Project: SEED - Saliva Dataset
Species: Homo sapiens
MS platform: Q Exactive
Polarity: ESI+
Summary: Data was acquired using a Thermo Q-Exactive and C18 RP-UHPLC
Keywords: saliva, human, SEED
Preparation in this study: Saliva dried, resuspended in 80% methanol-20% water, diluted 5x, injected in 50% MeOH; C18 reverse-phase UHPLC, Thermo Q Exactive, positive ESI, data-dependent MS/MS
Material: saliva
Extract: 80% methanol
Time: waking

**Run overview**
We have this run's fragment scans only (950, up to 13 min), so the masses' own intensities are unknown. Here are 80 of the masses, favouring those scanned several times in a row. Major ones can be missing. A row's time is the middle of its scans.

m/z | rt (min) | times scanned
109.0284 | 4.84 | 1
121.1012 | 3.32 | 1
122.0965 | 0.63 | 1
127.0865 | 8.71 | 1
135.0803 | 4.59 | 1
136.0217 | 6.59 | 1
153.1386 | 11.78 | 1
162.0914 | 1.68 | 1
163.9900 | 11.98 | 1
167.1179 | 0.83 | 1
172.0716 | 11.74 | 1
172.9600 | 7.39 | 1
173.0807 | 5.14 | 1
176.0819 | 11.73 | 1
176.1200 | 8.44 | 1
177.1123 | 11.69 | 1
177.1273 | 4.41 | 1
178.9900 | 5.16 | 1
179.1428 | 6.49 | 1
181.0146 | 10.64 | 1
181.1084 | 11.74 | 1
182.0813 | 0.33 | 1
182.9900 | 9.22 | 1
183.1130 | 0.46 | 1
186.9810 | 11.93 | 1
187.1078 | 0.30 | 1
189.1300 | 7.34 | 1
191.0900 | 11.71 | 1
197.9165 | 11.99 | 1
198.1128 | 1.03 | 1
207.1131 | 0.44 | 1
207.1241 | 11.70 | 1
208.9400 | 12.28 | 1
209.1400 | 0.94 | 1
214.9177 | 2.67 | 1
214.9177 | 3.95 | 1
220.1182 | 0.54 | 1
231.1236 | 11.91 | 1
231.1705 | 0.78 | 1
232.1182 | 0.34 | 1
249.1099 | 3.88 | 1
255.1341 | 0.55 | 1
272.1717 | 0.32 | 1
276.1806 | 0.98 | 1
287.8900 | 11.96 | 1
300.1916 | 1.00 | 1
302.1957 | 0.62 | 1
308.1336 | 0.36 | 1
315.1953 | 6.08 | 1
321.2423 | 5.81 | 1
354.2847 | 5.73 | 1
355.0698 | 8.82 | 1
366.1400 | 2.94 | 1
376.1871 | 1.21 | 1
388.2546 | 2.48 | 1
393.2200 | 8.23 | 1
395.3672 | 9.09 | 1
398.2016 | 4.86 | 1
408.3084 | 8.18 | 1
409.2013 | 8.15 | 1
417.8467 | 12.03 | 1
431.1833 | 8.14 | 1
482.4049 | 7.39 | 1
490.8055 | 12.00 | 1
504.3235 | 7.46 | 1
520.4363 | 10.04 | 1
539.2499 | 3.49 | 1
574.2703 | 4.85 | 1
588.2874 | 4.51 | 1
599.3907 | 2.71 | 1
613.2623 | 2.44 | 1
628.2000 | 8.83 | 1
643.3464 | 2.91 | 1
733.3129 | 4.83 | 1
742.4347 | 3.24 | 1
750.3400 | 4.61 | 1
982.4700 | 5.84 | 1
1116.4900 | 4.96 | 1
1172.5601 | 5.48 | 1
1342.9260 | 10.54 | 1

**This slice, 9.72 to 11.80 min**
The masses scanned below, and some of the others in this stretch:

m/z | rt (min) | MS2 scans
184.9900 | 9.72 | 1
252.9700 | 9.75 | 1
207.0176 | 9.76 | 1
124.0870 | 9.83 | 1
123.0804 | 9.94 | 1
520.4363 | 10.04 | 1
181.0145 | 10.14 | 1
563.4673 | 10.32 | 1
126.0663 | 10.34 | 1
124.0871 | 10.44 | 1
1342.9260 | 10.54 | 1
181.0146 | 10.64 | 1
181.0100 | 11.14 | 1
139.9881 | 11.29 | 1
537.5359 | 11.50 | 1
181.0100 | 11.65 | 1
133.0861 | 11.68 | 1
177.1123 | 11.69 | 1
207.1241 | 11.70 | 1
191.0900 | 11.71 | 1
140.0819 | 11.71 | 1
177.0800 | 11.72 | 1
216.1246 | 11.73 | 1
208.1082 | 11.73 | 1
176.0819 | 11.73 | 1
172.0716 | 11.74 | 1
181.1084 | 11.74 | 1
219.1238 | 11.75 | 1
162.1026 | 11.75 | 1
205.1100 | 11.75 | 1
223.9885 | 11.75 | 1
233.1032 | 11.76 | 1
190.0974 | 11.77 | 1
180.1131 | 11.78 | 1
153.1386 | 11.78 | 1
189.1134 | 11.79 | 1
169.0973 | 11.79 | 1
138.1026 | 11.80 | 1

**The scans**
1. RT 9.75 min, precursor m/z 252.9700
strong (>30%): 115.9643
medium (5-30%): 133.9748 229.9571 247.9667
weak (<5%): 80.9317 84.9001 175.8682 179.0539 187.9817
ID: Likely inorganic or metal-containing ion. (p = 0.80)

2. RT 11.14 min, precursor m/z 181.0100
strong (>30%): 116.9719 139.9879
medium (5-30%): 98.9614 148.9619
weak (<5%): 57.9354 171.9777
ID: Likely inorganic or metal-containing ion. (p = 0.80)

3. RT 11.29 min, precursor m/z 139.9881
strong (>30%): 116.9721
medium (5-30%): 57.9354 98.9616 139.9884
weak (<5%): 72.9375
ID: Likely inorganic or metal-containing ion. (p = 0.80)

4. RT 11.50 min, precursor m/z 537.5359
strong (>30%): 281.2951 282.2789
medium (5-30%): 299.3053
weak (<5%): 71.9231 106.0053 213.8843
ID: [M+H]+ of C34H68N2O2; probably N-[2-(hexadecanoylamino)ethyl]hexadecanamide, CCCCCCCCCCCCCCCC(=O)NCCNC(=O)CCCCCCCCCCCCCCC or a near isomer. (p = 0.72). Likely class: Fatty Acyls.
Peak assignments:
- 299.3053: C18H39N2O+
- 282.2789: C18H36NO+
- 281.2951: C18H37N2+

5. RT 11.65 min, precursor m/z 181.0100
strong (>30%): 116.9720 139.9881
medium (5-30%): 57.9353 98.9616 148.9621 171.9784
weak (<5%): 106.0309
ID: Likely inorganic or metal-containing ion. (p = 0.80)

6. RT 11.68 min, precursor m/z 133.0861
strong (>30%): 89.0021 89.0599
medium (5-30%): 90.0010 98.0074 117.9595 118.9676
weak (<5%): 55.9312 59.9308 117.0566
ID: Likely Paraldehyde, CC1OC(C)OC(C)O1 (C6H12O3, [M+H]+). (p = 0.71).
Peak assignments:
- 89.0599: C4H9O2+ (loss of C2H4O)
Candidates for C6H12O3 [M+H]+, with the chance of each:
- Paraldehyde, CC1OC(C)OC(C)O1, p=0.71
- 9-Crown-3, C1COCCOCCO1, p=0.08
- something else, p=0.21

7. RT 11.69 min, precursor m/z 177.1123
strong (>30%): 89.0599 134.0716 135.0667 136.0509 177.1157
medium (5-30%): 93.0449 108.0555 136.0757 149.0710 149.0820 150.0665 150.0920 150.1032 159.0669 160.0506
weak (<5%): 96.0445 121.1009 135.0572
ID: The ion is C8H17O4+.

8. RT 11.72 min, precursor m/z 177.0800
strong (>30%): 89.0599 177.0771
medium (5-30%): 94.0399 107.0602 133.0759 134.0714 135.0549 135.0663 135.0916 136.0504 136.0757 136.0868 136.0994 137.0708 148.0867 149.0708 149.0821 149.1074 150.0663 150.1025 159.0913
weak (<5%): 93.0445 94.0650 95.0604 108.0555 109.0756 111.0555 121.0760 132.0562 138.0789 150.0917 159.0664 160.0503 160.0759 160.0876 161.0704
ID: Likely formula C8H8N4O ([M+H]+, ion C8H9N4O+).

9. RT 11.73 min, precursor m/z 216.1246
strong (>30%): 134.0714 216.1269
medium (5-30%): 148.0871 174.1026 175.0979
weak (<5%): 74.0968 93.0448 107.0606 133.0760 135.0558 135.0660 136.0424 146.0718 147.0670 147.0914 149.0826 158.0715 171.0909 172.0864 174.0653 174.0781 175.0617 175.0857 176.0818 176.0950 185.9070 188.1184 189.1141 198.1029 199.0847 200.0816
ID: Mass differences fit C3H6 to 174.0781. Ranked ion formulas (unconfirmed): C11H14N5+, score 0.73. If C11H14N5+: assigned product ions: 189.1141 C10H13N4+, 175.0979 C9H11N4+, 174.1026 C10H12N3+, 174.0781 C8H8N5+, 172.0864 C10H10N3+, 158.0715 C9H8N3+, 149.0826 C7H9N4+, 148.0871 C8H10N3+, 147.0914 C9H11N2+, 146.0718 C8H8N3+, 134.0714 C7H8N3+, 133.0760 C8H9N2+, 107.0606 C6H7N2+, 93.0448 C5H5N2+. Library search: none.

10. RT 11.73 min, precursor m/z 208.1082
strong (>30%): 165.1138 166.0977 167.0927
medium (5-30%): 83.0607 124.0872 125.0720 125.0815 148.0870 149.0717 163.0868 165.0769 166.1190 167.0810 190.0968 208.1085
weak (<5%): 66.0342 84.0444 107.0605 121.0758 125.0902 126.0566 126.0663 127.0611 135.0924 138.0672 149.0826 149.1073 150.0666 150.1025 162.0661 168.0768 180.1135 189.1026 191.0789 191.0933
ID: Likely formula C10H13N3O2 ([M+H]+, ion C10H14N3O2+). (p = 0.78).
Peak assignments:
- 208.1085: precursor
- 190.0968: C10H12N3O+ (loss of H2O)
- 167.0810: C8H11N2O2+ (loss of C2H3N)
- 166.0977: C8H12N3O+ (loss of C2H2O)
- 163.0868: C9H11N2O+ (loss of CH3NO)
- 149.0717: C8H9N2O+ (loss of C2H5NO)
- 148.0870: C8H10N3+ (loss of C2H4O2)
- 125.0720: C6H9N2O+ (loss of C4H5NO)
- 124.0872: C6H10N3+ (loss of C4H4O2)
- 84.0444: C4H6NO+ (loss of C6H8N2O)
- 83.0607: C4H7N2+ (loss of C6H7NO2)

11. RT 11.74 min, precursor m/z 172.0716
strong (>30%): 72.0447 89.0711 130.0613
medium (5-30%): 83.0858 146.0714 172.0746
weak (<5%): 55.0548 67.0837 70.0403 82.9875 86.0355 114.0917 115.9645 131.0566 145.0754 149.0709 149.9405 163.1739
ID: Likely formula C6H9N3O3 ([M+H]+, ion C6H10N3O3+). (p = 0.88).
Peak assignments:
- 130.0613: C4H8N3O2+ (loss of C2H2O)
- 89.0711: C3H9N2O+ (loss of C3HNO2)
- 72.0447: C3H6NO+ (loss of C3H4N2O2)

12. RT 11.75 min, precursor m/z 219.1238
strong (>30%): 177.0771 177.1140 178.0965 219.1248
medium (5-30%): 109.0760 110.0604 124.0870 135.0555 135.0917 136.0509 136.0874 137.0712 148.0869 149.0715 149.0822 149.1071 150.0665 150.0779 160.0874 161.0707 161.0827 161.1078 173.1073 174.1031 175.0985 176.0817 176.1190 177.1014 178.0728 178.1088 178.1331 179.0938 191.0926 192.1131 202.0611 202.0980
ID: Best ion formula, uncertain: C11H15N4O+. (p = 0.81).
Peak assignments:
- 219.1248: precursor
- 202.0980: C11H12N3O+ (loss of NH3)
- 192.1131: C10H14N3O+ (loss of HCN)
- 191.0926: C9H11N4O+ (loss of C2H4)
- 179.0938: C8H11N4O+ (loss of C3H4)
- 177.0771: C8H9N4O+ (loss of C3H6)
- 176.1190: C10H14N3+ (loss of HNCO)
- 176.0817: C9H10N3O+ (loss of C2H5N)
- 175.0985: C9H11N4+ (loss of C2H4O)
- 174.1031: C10H12N3+ (loss of CH3NO)
- 161.1078: C10H13N2+ (loss of CH2N2O)
- 161.0827: C8H9N4+ (loss of C3H6O)
- 161.0707: C9H9N2O+ (loss of C2H6N2)
- 160.0874: C9H10N3+ (loss of C2H5NO)
- 150.0665: C7H8N3O+ (loss of C4H7N)
- 149.1071: C9H13N2+ (loss of C2H2N2O)
- 149.0822: C7H9N4+ (loss of C4H6O)
- 149.0715: C8H9N2O+ (loss of C3H6N2)
- 148.0869: C8H10N3+ (loss of C3H5NO)
- 137.0712: C7H9N2O+ (loss of C4H6N2)
- 136.0874: C7H10N3+ (loss of C4H5NO)
- 136.0509: C6H6N3O+ (loss of C5H9N)
- 135.0917: C8H11N2+ (loss of C3H4N2O)
- 135.0555: C7H7N2O+ (loss of C4H8N2)
- 124.0870: C6H10N3+ (loss of C5H5NO)
- 110.0604: C6H8NO+ (loss of C5H7N3)
- 109.0760: C6H9N2+ (loss of C5H6N2O)

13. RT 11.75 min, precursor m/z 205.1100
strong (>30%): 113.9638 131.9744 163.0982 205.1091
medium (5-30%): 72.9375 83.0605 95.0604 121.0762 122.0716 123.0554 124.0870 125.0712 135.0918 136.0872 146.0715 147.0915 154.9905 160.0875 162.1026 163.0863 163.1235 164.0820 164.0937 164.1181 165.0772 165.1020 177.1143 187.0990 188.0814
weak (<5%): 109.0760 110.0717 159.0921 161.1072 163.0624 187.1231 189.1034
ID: Mass differences fit H2O to 187.0990, CO to 177.1143, CH3NO to 160.0875. Fragments with one fitting formula: 163.0982 C8H11N4+, 162.1026 C9H12N3+, 160.0875 C9H10N3+, 147.0915 C9H11N2+, 146.0715 C8H8N3+, 136.0872 C7H10N3+, 135.0918 C8H11N2+, 125.0712 C6H9N2O+, 124.0870 C6H10N3+, 123.0554 C6H7N2O+, 122.0716 C6H8N3+, 121.0762 C7H9N2+, 110.0717 C5H8N3+, 95.0604 C5H7N2+, 83.0605 C4H7N2+. No confident formula. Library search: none.

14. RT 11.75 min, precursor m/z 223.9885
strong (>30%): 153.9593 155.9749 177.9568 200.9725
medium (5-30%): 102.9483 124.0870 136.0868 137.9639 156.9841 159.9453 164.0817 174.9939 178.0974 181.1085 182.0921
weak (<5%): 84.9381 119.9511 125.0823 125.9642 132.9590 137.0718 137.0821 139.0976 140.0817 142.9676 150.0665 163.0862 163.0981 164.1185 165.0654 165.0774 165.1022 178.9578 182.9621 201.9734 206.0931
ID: Likely inorganic or metal-containing ion. (p = 0.80)

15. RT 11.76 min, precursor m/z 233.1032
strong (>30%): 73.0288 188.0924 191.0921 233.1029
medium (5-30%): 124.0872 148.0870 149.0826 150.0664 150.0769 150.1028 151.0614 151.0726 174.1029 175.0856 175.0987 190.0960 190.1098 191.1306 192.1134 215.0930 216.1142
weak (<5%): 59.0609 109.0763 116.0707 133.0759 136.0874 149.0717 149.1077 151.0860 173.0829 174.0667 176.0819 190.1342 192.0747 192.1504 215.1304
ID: Best ion formula, uncertain: C11H13N4O2+. (p = 0.63).
Peak assignments:
- 233.1029: precursor
- 215.0930: C11H11N4O+ (loss of H2O)
- 191.0921: C9H11N4O+ (loss of C2H2O)
- 175.0987: C9H11N4+ (loss of C2H2O2)
- 174.1029: C10H12N3+ (loss of CHNO2)
- 174.0667: C9H8N3O+ (loss of C2H5NO)
- 173.0829: C9H9N4+ (loss of C2H4O2)
- 151.0860: C8H11N2O+ (loss of C3H2N2O)
- 151.0614: C6H7N4O+ (loss of C5H6O)
- 150.1028: C8H12N3+ (loss of C3HNO2)
- 150.0664: C7H8N3O+ (loss of C4H5NO)
- 149.1077: C9H13N2+ (loss of C2N2O2)
- 149.0826: C7H9N4+ (loss of C4H4O2)
- 149.0717: C8H9N2O+ (loss of C3H4N2O)
- 148.0870: C8H10N3+ (loss of C3H3NO2)
- 136.0874: C7H10N3+ (loss of C4H3NO2)
- 133.0759: C8H9N2+ (loss of C3H4N2O2)
- 124.0872: C6H10N3+ (loss of C5H3NO2)
- 109.0763: C6H9N2+ (loss of C5H4N2O2)
- 73.0288: C3H5O2+ (loss of C8H8N4)
- 59.0609: C2H7N2+ (loss of C9H6N2O2)

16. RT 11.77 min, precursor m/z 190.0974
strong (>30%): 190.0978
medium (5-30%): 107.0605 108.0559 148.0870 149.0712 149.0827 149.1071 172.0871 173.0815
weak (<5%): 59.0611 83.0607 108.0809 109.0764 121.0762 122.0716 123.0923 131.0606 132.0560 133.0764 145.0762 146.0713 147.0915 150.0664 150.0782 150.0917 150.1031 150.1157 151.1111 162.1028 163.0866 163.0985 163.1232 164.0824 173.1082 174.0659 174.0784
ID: Likely formula C10H11N3O ([M+H]+, ion C10H12N3O+). (p = 0.76).
Peak assignments:
- 190.0978: precursor
- 174.0659: C9H8N3O+ (loss of CH4)
- 172.0871: C10H10N3+ (loss of H2O)
- 164.0824: C8H10N3O+ (loss of C2H2)
- 163.0866: C9H11N2O+ (loss of HCN)
- 162.1028: C9H12N3+ (loss of CO)
- 150.0782: C8H10N2O+•
- 150.0664: C7H8N3O+ (loss of C3H4)
- 149.0827: C9H11NO+•
- 149.0712: C8H9N2O+ (loss of C2H3N)
- 148.0870: C8H10N3+ (loss of C2H2O)
- 147.0915: C9H11N2+ (loss of HNCO)
- 145.0762: C9H9N2+ (loss of CH3NO)
- 133.0764: C8H9N2+ (loss of C2H3NO)
- 132.0560: C7H6N3+ (loss of C3H6O)
- 122.0716: C6H8N3+ (loss of C4H4O)
- 121.0762: C7H9N2+ (loss of C3H3NO)
- 109.0764: C6H9N2+ (loss of C4H3NO)
- 108.0559: C5H6N3+ (loss of C5H6O)
- 107.0605: C6H7N2+ (loss of C4H5NO)
- 83.0607: C4H7N2+ (loss of C6H5NO)
Candidates for C10H11N3O [M+H]+, with the chance of each:
- Cc1cc(C)n2c(=O)cc(C)nc2n1 (in silico), p=0.10
- something else, p=0.90

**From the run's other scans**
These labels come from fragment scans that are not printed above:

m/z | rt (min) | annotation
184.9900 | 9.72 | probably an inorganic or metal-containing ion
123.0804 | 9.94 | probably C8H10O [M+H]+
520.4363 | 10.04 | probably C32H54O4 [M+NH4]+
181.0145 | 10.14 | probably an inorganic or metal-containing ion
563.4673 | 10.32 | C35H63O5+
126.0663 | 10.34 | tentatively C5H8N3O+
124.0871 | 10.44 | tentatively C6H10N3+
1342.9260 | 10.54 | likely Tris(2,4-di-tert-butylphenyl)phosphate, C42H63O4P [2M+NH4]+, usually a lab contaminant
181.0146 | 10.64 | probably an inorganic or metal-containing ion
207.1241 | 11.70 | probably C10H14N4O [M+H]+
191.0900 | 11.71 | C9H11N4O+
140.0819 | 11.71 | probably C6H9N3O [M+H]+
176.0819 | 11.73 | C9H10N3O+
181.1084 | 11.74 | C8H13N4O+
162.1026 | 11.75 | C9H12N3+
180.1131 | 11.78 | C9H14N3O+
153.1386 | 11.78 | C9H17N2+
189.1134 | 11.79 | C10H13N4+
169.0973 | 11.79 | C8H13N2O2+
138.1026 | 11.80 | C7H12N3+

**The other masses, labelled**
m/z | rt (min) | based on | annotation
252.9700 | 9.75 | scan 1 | probably an inorganic or metal-containing ion
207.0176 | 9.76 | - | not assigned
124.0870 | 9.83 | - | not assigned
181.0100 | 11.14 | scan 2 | probably an inorganic or metal-containing ion
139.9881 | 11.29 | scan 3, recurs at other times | probably an inorganic or metal-containing ion (perhaps background, or a peak's tail)
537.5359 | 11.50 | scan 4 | likely N-[2-(hexadecanoylamino)ethyl]hexadecanamide or an isomer, C34H68N2O2 [M+H]+, usually a lab contaminant
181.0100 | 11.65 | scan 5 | probably an inorganic or metal-containing ion
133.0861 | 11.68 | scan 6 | likely Paraldehyde, C6H12O3 [M+H]+
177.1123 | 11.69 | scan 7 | probably C8H17O4+
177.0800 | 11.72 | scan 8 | probably C8H8N4O [M+H]+
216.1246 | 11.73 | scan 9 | not assigned
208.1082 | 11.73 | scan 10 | probably C10H13N3O2 [M+H]+
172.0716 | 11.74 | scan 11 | probably C6H9N3O3 [M+H]+
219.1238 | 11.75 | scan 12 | tentatively C11H15N4O+
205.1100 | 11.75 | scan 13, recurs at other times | not assigned (perhaps background, or a peak's tail)
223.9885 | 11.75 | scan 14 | probably an inorganic or metal-containing ion
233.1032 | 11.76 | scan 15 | tentatively C11H13N4O2+
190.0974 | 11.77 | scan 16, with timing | probably [M+H-NH3]+ of the molecule that gives 207.1241 (C10H14N4O)

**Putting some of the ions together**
- At 11.70 min, 2 masses probably come from one molecule, C10H14N4O: 207.1241 [M+H]+ and 190.0974 [M+H-NH3]+.